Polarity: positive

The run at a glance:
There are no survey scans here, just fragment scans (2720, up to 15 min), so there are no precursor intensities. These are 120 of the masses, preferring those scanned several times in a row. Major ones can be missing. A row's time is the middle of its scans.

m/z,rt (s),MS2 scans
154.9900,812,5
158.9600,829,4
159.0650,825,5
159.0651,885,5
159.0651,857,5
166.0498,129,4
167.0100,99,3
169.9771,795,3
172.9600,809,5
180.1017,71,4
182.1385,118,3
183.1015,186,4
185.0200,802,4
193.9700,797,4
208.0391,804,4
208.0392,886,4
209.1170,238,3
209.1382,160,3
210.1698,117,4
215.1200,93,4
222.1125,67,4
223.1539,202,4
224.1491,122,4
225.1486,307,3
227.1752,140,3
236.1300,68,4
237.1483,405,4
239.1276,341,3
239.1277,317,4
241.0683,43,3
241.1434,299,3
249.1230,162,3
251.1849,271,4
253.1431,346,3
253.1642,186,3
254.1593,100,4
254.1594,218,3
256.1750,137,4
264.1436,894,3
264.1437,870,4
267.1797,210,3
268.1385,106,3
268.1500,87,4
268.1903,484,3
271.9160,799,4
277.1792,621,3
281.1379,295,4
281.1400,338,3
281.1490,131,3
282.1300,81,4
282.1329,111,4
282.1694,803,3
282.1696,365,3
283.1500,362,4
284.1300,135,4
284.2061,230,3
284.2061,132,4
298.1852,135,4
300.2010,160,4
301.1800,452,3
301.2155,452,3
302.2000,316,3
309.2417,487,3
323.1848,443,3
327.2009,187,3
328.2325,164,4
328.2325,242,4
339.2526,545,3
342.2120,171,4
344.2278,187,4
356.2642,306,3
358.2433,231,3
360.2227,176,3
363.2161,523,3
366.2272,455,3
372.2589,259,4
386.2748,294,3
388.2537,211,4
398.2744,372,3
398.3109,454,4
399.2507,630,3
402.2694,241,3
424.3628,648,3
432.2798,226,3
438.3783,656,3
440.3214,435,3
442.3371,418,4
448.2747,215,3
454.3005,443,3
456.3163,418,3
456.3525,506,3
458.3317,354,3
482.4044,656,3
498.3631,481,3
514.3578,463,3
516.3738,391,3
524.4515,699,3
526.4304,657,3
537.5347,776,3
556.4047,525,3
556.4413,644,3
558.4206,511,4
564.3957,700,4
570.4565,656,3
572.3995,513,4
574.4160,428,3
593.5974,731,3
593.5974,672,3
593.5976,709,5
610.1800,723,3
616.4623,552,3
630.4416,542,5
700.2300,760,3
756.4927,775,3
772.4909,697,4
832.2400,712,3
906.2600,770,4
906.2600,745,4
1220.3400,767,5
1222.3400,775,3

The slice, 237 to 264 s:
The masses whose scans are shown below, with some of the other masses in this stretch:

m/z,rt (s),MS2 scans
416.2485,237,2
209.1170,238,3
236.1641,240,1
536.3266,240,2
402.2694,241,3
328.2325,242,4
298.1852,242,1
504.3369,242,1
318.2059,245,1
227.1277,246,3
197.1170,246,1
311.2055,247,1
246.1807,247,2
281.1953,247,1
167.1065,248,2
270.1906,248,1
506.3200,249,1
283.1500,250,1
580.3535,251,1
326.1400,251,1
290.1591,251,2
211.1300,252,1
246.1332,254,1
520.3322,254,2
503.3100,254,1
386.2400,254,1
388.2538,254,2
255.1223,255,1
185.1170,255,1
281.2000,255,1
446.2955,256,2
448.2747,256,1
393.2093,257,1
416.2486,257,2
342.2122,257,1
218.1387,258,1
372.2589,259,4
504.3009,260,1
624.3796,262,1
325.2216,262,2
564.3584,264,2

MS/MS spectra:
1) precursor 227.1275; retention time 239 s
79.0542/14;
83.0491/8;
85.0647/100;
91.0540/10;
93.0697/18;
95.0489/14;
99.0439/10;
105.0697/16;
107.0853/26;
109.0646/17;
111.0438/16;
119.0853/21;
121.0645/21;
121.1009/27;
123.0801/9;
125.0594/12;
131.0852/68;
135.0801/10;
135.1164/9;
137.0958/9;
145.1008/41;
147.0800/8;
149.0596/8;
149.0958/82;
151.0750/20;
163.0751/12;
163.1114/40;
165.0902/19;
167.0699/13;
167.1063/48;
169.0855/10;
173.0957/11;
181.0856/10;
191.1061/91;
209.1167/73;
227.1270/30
Likely 12-hydroxyjasmonic acid, O=C(O)CC1CCC(=O)C1CC=CCCO (C12H18O4, [M+H]+). Estimated probability 0.85. Class: Fatty Acyls.
Peaks: 227.1270 C12H19O4+ precursor | 209.1167 C12H17O3+ | 191.1061 C12H15O2+ | 181.0856 C10H13O3+ | 173.0957 C12H13O+ | 169.0855 C9H13O3+ | 167.1063 C10H15O2+ (piece *C1CCC(=O)C1CC=CCCO) | 167.0699 C9H11O3+ | 165.0902 C10H13O2+ | 163.1114 C11H15O+ | 163.0751 C10H11O2+ | 151.0750 C9H11O2+ | 149.0958 C10H13O+ | 149.0596 C9H9O2+ | 147.0800 C10H11O+ | 137.0958 C9H13O+ | 135.1164 C10H15+ | 135.0801 C9H11O+ | 131.0852 C10H11+ | 125.0594 C7H9O2+ | 123.0801 C8H11O+ | 121.0645 C8H9O+ | 119.0853 C9H11+ | 111.0438 C6H7O2+ | 109.0646 C7H9O+ | 107.0853 C8H11+ | 105.0697 C8H9+ | 99.0439 C5H7O2+ | 95.0489 C6H7O+ | 93.0697 C7H9+ | 91.0540 C7H7+ | 85.0647 C5H9O+ (piece *CC=CCCO) | 83.0491 C5H7O+ | 79.0542 C6H7+
Structure candidates for C12H18O4 [M+H]+, most likely first: 12-hydroxyjasmonic acid, O=C(O)CC1CCC(=O)C1CC=CCCO (0.85) | 5-[2-(5-acetyloxolan-2-yl)ethyl]oxolan-2-one, CC(=O)C1CCC(CCC2CCC(=O)O2)O1 (0.03) | something else (0.12)

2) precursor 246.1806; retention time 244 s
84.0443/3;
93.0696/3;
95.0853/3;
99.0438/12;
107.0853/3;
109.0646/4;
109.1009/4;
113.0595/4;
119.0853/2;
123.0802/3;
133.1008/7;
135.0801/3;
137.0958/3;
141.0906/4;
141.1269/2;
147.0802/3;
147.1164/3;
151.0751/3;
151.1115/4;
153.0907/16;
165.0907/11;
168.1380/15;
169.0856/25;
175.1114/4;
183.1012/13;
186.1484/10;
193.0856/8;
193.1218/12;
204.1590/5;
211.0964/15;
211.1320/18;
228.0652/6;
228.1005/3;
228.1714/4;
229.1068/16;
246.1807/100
Ion formula probably C11H24N3O3+. This scan alone may not settle the call.

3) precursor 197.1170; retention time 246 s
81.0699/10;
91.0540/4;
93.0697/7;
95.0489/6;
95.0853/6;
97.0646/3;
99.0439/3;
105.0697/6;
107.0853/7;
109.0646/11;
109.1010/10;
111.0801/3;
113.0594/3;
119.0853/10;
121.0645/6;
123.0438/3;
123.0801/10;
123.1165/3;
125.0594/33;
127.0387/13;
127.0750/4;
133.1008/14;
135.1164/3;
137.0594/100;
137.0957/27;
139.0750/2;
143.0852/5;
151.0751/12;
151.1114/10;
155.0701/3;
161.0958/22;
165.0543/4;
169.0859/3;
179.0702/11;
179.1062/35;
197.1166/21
Tentatively Loliolide, CC1(C)CC(O)CC2(C)OC(=O)C=C12 (C11H16O3, [M+H]+). Estimated probability 0.60.
Peaks: 197.1166 C11H17O3+ precursor | 179.1062 C11H15O2+ | 161.0958 C11H13O+ | 151.1114 C10H15O+ | 151.0751 C9H11O2+ | 143.0852 C11H11+ | 137.0957 C9H13O+ | 137.0594 C8H9O2+ | 127.0750 C7H11O2+ | 127.0387 C6H7O3+ | 125.0594 C7H9O2+ | 123.0801 C8H11O+ | 121.0645 C8H9O+ | 119.0853 C9H11+ | 109.1010 C8H13+ | 109.0646 C7H9O+ | 107.0853 C8H11+ | 105.0697 C8H9+ | 95.0853 C7H11+ | 95.0489 C6H7O+ | 93.0697 C7H9+ | 81.0699 C6H9+
Structure candidates for C11H16O3 [M+H]+, most likely first: Loliolide, CC1(C)CC(O)CC2(C)OC(=O)C=C12 (0.60) | something else (0.40)

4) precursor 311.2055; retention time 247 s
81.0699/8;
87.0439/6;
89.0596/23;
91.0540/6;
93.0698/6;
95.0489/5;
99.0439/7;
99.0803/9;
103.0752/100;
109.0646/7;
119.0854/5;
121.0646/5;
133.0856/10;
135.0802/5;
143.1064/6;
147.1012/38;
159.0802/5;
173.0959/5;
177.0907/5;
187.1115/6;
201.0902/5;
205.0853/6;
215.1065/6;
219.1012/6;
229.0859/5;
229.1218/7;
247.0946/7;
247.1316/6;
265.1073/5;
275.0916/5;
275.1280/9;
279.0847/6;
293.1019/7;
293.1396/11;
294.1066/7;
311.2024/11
C14H31O7+; most likely C14H30O7 as [M+H]+. No structure assigned. Estimated probability 0.75.
Peaks: 311.2024 C14H31O7+ precursor | 159.0802 C11H11O+ | 147.1012 C7H15O3+ | 143.1064 C8H15O2+ | 135.0802 C9H11O+ | 121.0646 C8H9O+ | 119.0854 C9H11+ | 109.0646 C7H9O+ | 103.0752 C5H11O2+ | 99.0803 C6H11O+ | 99.0439 C5H7O2+ | 95.0489 C6H7O+ | 93.0698 C7H9+ | 91.0540 C7H7+ | 89.0596 C4H9O2+ | 87.0439 C4H7O2+ | 81.0699 C6H9+
Structure candidates for C14H30O7 [M+H]+, most likely first: COCCOCCOCCOCCOCCOCCOC (0.36) | something else (0.64)

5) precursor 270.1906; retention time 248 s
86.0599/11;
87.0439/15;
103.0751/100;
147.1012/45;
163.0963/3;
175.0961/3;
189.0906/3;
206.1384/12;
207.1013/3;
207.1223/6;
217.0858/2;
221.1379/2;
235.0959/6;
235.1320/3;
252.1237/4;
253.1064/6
C11H28NO6+; most likely C11H24O6 as [M+NH4]+. No structure assigned. Estimated probability 0.96. Class: Organooxygen compounds.
Peaks: 207.1223 C9H19O5+ | 206.1384 C9H20NO4+ | 147.1012 C7H15O3+ | 103.0751 C5H11O2+ | 87.0439 C4H7O2+
Structure candidates for C11H24O6 [M+NH4]+, most likely first: 1,1-dimethoxy-2-[2-[2-(2-methoxyethoxy)ethoxy]ethoxy]ethane, COCCOCCOCCOCC(OC)OC (0.33) | 2,5,8,11,14-Pentaoxahexadecan-16-ol, COCCOCCOCCOCCOCCO (0.31) | something else (0.36)

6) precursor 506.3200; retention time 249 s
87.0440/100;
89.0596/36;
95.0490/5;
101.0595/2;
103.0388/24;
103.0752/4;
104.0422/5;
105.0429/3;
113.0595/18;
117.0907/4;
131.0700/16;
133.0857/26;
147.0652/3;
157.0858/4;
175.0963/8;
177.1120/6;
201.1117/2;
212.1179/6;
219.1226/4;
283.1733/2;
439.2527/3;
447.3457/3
By mass alone: 131.0700 C6H11O3+, 113.0595 C6H9O2+, 103.0388 C4H7O3+, 89.0596 C4H9O2+, 87.0440 C4H7O2+. Commonly read as 89.0596 (polyethylene glycol unit), though other structures fit. No confident formula. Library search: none.

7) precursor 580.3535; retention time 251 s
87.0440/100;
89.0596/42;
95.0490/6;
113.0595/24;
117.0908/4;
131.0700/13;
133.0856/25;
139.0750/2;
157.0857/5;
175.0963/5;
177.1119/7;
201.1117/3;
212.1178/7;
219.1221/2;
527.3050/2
Ion formula probably C24H54NO14+. Estimated probability 0.66. Class: Organooxygen compounds.
Peaks: 177.1119 C8H17O4+ | 175.0963 C8H15O4+ | 157.0857 C8H13O3+ | 131.0700 C6H11O3+ | 117.0908 C6H13O2+ | 113.0595 C6H9O2+ | 95.0490 C6H7O+ | 89.0596 C4H9O2+ | 87.0440 C4H7O2+
Structure candidates for C24H50O14 [M+NH4]+, most likely first: OCCOCCOCCOCCOCCOCCOCCOCCOCCOCCOCCOCCOO (0.20) | OCCOCCOCCOCCOCCOCCOOCCOCCOCCOCCOCCOCCO (0.04) | something else (0.76)

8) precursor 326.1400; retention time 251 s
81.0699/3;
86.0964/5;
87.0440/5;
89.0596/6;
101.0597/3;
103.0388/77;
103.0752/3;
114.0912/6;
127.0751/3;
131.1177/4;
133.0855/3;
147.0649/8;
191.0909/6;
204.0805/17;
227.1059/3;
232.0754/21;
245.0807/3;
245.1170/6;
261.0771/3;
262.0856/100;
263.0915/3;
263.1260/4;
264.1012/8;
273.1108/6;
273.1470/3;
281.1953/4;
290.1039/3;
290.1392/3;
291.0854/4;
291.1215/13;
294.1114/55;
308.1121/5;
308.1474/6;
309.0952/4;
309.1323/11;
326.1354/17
By mass alone: 147.0649 C6H11O4+, 114.0912 C6H12NO+, 103.0388 C4H7O3+, 89.0596 C4H9O2+, 87.0440 C4H7O2+, 86.0964 C5H12N+. No confident formula. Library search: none.

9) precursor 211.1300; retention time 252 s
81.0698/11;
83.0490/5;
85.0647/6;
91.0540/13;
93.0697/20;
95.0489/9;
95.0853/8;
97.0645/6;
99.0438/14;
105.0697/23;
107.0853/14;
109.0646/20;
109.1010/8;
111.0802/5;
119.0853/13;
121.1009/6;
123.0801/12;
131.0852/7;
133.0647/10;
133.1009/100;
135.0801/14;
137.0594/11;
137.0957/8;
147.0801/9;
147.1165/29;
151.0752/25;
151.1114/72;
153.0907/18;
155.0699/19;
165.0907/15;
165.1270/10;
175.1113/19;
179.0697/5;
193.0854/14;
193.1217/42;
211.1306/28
By mass alone: 165.0907 C10H13O2+, 153.0907 C9H13O2+, 151.0752 C9H11O2+, 137.0957 C9H13O+, 137.0594 C8H9O2+, 135.0801 C9H11O+, 85.0647 C5H9O+. No confident formula. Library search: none.

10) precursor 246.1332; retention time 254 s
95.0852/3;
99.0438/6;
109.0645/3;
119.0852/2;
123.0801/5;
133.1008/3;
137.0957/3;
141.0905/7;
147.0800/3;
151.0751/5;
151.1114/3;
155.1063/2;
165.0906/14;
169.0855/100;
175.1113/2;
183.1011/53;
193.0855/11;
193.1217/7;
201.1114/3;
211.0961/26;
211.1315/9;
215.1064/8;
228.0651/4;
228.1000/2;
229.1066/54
Ion formula C11H20NO5+; adduct and structure open. Estimated probability 1.00.
Peaks: 229.1066 C11H17O5+ | 211.0961 C11H15O4+ | 193.0855 C11H13O3+ | 183.1011 C10H15O3+ | 169.0855 C9H13O3+ | 165.0906 C10H13O2+ | 151.0751 C9H11O2+ | 141.0905 C8H13O2+ | 123.0801 C8H11O+ | 99.0438 C5H7O2+

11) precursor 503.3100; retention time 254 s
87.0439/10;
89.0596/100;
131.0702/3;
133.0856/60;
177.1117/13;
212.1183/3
By mass alone: 89.0596 C4H9O2+, 87.0439 C4H7O2+. Commonly read as 89.0596 (polyethylene glycol unit), though other structures fit. Tentative formulas, best first: C28H43N2O6+, score 0.30. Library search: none.

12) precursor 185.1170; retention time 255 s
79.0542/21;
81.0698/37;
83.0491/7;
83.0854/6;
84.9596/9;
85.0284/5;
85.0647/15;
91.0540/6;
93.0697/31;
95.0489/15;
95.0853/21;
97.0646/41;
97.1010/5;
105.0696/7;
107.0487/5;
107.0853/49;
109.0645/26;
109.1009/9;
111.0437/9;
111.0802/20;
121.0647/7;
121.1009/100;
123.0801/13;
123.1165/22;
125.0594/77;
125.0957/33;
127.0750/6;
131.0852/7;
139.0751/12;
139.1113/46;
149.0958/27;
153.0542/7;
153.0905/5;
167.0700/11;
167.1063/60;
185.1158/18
C10H17O3+; most likely C10H16O3 as [M+H]+. No structure assigned. Estimated probability 0.91.
Peaks: 185.1158 C10H17O3+ precursor | 167.1063 C10H15O2+ | 153.0905 C9H13O2+ | 149.0958 C10H13O+ | 139.1113 C9H15O+ | 139.0751 C8H11O2+ | 131.0852 C10H11+ | 127.0750 C7H11O2+ | 125.0957 C8H13O+ | 125.0594 C7H9O2+ | 123.1165 C9H15+ | 123.0801 C8H11O+ | 121.0647 C8H9O+ | 111.0802 C7H11O+ | 111.0437 C6H7O2+ | 109.1009 C8H13+ | 109.0645 C7H9O+ | 107.0853 C8H11+ | 107.0487 C7H7O+ | 105.0696 C8H9+ | 97.1010 C7H13+ | 97.0646 C6H9O+ | 95.0853 C7H11+ | 95.0489 C6H7O+ | 93.0697 C7H9+ | 91.0540 C7H7+ | 85.0647 C5H9O+ | 85.0284 C4H5O2+ | 83.0854 C6H11+ | 83.0491 C5H7O+ | 81.0698 C6H9+ | 79.0542 C6H7+

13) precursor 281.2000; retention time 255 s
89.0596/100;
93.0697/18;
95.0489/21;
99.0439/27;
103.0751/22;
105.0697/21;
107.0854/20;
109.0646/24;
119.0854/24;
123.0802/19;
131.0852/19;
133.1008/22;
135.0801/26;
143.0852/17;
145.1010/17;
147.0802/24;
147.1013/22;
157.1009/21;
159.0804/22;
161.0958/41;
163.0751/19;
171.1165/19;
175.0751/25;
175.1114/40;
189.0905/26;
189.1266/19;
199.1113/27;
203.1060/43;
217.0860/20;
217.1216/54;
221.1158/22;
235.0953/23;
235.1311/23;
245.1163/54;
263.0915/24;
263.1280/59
By mass alone: 171.1165 C13H15+, 157.1009 C12H13+, 143.0852 C11H11+, 131.0852 C10H11+, 119.0854 C9H11+, 107.0854 C8H11+, 105.0697 C8H9+, 103.0751 C5H11O2+, 93.0697 C7H9+, 89.0596 C4H9O2+. Commonly read as 89.0596 (polyethylene glycol unit), though other structures fit. No confident formula. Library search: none.

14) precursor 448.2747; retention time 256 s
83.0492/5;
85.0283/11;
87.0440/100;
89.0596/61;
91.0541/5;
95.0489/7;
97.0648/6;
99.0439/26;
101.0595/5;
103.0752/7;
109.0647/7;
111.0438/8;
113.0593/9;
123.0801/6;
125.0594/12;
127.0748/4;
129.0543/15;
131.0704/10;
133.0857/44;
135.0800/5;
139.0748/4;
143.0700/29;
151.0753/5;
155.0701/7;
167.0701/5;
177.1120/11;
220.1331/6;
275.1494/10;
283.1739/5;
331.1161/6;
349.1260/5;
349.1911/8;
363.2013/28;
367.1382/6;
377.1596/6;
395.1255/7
Ion formula probably C18H42NO11+. This ion alone may not settle the call. Estimated probability 0.72.
Peaks: 363.2013 C17H31O8+ | 283.1739 C12H27O7+ | 220.1331 C13H18NO2+ | 177.1120 C8H17O4+ | 167.0701 C9H11O3+ | 155.0701 C8H11O3+ | 151.0753 C9H11O2+ | 143.0700 C7H11O3+ | 139.0748 C8H11O2+ | 135.0800 C9H11O+ | 131.0704 C6H11O3+ | 129.0543 C6H9O3+ | 127.0748 C7H11O2+ | 125.0594 C7H9O2+ | 123.0801 C8H11O+ | 113.0593 C6H9O2+ | 111.0438 C6H7O2+ | 109.0647 C7H9O+ | 103.0752 C5H11O2+ | 101.0595 C5H9O2+ | 99.0439 C5H7O2+ | 97.0648 C6H9O+ | 95.0489 C6H7O+ | 91.0541 C7H7+ | 89.0596 C4H9O2+ | 87.0440 C4H7O2+ | 85.0283 C4H5O2+ | 83.0492 C5H7O+

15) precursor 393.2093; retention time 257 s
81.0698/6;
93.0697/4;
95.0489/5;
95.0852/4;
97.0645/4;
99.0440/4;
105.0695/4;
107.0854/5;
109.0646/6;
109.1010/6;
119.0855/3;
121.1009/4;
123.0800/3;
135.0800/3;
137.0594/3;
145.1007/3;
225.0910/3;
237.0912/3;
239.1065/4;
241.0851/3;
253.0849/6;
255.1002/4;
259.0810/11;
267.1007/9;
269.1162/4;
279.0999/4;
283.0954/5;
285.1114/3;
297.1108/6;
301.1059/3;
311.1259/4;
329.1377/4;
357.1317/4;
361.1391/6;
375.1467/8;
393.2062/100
By mass alone: 137.0594 C8H9O2+, 135.0800 C9H11O+, 123.0800 C8H11O+, 119.0855 C9H11+, 109.1010 C8H13+, 109.0646 C7H9O+, 107.0854 C8H11+, 105.0695 C8H9+, 99.0440 C5H7O2+, 97.0645 C6H9O+, 95.0852 C7H11+, 95.0489 C6H7O+, 93.0697 C7H9+, 81.0698 C6H9+. No confident formula. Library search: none.

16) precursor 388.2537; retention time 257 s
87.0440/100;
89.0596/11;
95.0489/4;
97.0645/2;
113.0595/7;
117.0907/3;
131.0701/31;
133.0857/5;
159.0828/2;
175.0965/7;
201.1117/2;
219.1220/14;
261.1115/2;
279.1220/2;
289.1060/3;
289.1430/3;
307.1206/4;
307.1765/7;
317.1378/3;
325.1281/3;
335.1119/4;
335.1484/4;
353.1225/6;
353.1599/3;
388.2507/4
Tentatively Octaethylene glycol, OCCOCCOCCOCCOCCOCCOCCOCCO (C16H34O9, [M+NH4]+). Estimated probability 0.55.
Peaks: 388.2507 C16H38NO9+ precursor | 175.0965 C8H15O4+ | 131.0701 C6H11O3+ | 113.0595 C6H9O2+ | 89.0596 C4H9O2+ | 87.0440 C4H7O2+
Structure candidates for C16H34O9 [M+NH4]+, most likely first: Octaethylene glycol, OCCOCCOCCOCCOCCOCCOCCOCCO (0.55) | something else (0.45)

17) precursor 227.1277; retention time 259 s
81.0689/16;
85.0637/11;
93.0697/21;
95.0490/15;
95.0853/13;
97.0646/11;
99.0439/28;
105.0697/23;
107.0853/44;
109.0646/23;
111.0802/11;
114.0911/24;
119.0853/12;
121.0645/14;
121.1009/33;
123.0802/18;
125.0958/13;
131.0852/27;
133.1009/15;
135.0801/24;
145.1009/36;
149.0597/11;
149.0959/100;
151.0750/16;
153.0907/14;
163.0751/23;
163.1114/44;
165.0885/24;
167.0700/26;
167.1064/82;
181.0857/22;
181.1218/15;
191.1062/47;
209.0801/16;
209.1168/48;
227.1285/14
C12H19O4+; most likely C12H18O4 as [M+H]+. No structure assigned. Estimated probability 0.91.
Peaks: 227.1285 C12H19O4+ precursor | 209.1168 C12H17O3+ | 191.1062 C12H15O2+ | 181.1218 C11H17O2+ | 181.0857 C10H13O3+ | 167.1064 C10H15O2+ | 167.0700 C9H11O3+ | 163.1114 C11H15O+ | 163.0751 C10H11O2+ | 153.0907 C9H13O2+ | 151.0750 C9H11O2+ | 149.0959 C10H13O+ | 149.0597 C9H9O2+ | 135.0801 C9H11O+ | 131.0852 C10H11+ | 125.0958 C8H13O+ | 123.0802 C8H11O+ | 121.0645 C8H9O+ | 119.0853 C9H11+ | 111.0802 C7H11O+ | 109.0646 C7H9O+ | 107.0853 C8H11+ | 105.0697 C8H9+ | 99.0439 C5H7O2+ | 97.0646 C6H9O+ | 95.0853 C7H11+ | 95.0490 C6H7O+ | 93.0697 C7H9+ | 85.0637 C5H9O+ | 81.0689 C6H9+

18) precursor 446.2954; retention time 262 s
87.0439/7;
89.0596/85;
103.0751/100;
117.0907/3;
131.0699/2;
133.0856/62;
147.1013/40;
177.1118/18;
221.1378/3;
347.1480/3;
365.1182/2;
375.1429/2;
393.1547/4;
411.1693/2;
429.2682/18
C19H44NO10+; most likely C19H40O10 as [M+NH4]+. No structure assigned. Estimated probability 0.97. Class: Organooxygen compounds.
Peaks: 429.2682 C19H41O10+ | 177.1118 C8H17O4+ | 147.1013 C7H15O3+ | 103.0751 C5H11O2+ | 89.0596 C4H9O2+ | 87.0439 C4H7O2+
Structure candidates for C19H40O10 [M+NH4]+, most likely first: nonaethylene glycol monomethyl ether, COCCOCCOCCOCCOCCOCCOCCOCCOCCO (0.50) | something else (0.50)

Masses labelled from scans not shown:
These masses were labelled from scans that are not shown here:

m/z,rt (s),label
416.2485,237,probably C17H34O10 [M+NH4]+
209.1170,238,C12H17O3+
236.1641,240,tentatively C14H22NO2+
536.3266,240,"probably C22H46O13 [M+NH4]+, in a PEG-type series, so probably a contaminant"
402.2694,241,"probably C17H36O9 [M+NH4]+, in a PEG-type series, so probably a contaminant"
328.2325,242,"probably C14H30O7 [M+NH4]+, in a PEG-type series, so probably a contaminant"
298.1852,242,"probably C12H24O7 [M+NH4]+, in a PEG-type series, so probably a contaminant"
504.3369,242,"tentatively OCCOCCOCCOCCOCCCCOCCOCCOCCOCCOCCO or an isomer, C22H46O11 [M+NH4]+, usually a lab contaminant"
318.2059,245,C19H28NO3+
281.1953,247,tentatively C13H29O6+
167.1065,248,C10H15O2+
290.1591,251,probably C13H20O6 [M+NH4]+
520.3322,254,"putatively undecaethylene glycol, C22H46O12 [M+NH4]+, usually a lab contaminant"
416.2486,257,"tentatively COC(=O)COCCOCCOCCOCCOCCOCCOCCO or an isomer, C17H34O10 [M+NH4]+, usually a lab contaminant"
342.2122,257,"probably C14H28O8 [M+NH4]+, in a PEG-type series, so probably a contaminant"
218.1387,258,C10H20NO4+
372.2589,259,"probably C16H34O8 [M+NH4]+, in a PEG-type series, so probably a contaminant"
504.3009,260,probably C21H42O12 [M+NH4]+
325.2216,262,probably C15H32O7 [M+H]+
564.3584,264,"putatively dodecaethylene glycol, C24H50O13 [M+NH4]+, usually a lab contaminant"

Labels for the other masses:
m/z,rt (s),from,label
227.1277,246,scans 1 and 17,"likely 12-hydroxyjasmonic acid, C12H18O4 [M+H]+"
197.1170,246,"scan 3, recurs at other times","tentatively Loliolide, C11H16O3 [M+H]+ (perhaps background, or a peak's tail)"
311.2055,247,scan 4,probably C14H30O7 [M+H]+
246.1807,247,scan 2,tentatively C11H24N3O3+
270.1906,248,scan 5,probably C11H24O6 [M+NH4]+
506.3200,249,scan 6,not assigned
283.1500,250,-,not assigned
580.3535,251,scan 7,"tentatively C24H54NO14+, in a PEG-type series, so probably a contaminant"
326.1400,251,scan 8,not assigned
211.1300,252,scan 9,not assigned
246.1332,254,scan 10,C11H20NO5+
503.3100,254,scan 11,not assigned
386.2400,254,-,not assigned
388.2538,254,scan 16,"tentatively Octaethylene glycol, C16H34O9 [M+NH4]+, usually a lab contaminant"
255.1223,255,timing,probably [M+H-H2O]+ of the molecule that gives 290.1591 (C13H20O6)
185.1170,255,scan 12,probably C10H16O3 [M+H]+
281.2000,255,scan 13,not assigned
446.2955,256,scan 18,"probably C19H40O10 [M+NH4]+, in a PEG-type series, so probably a contaminant"
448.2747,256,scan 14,"tentatively C18H42NO11+, in a PEG-type series, so probably a contaminant"
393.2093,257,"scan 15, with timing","probably [M+Na]+ of the molecule that gives 388.2538 (tentatively Octaethylene glycol), usually a lab contaminant"
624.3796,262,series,"probably an ethoxylated polymer, in a series with steps of C2H4O"

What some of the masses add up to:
- At 251 s, 2 masses probably come from one molecule, C13H20O6: 290.1591 [M+NH4]+ and 255.1223 [M+H-H2O]+.
- At 254 s, 2 masses probably come from one molecule, tentatively Octaethylene glycol (C16H34O9), usually a lab contaminant: 388.2538 [M+NH4]+ and 393.2093 [M+Na]+.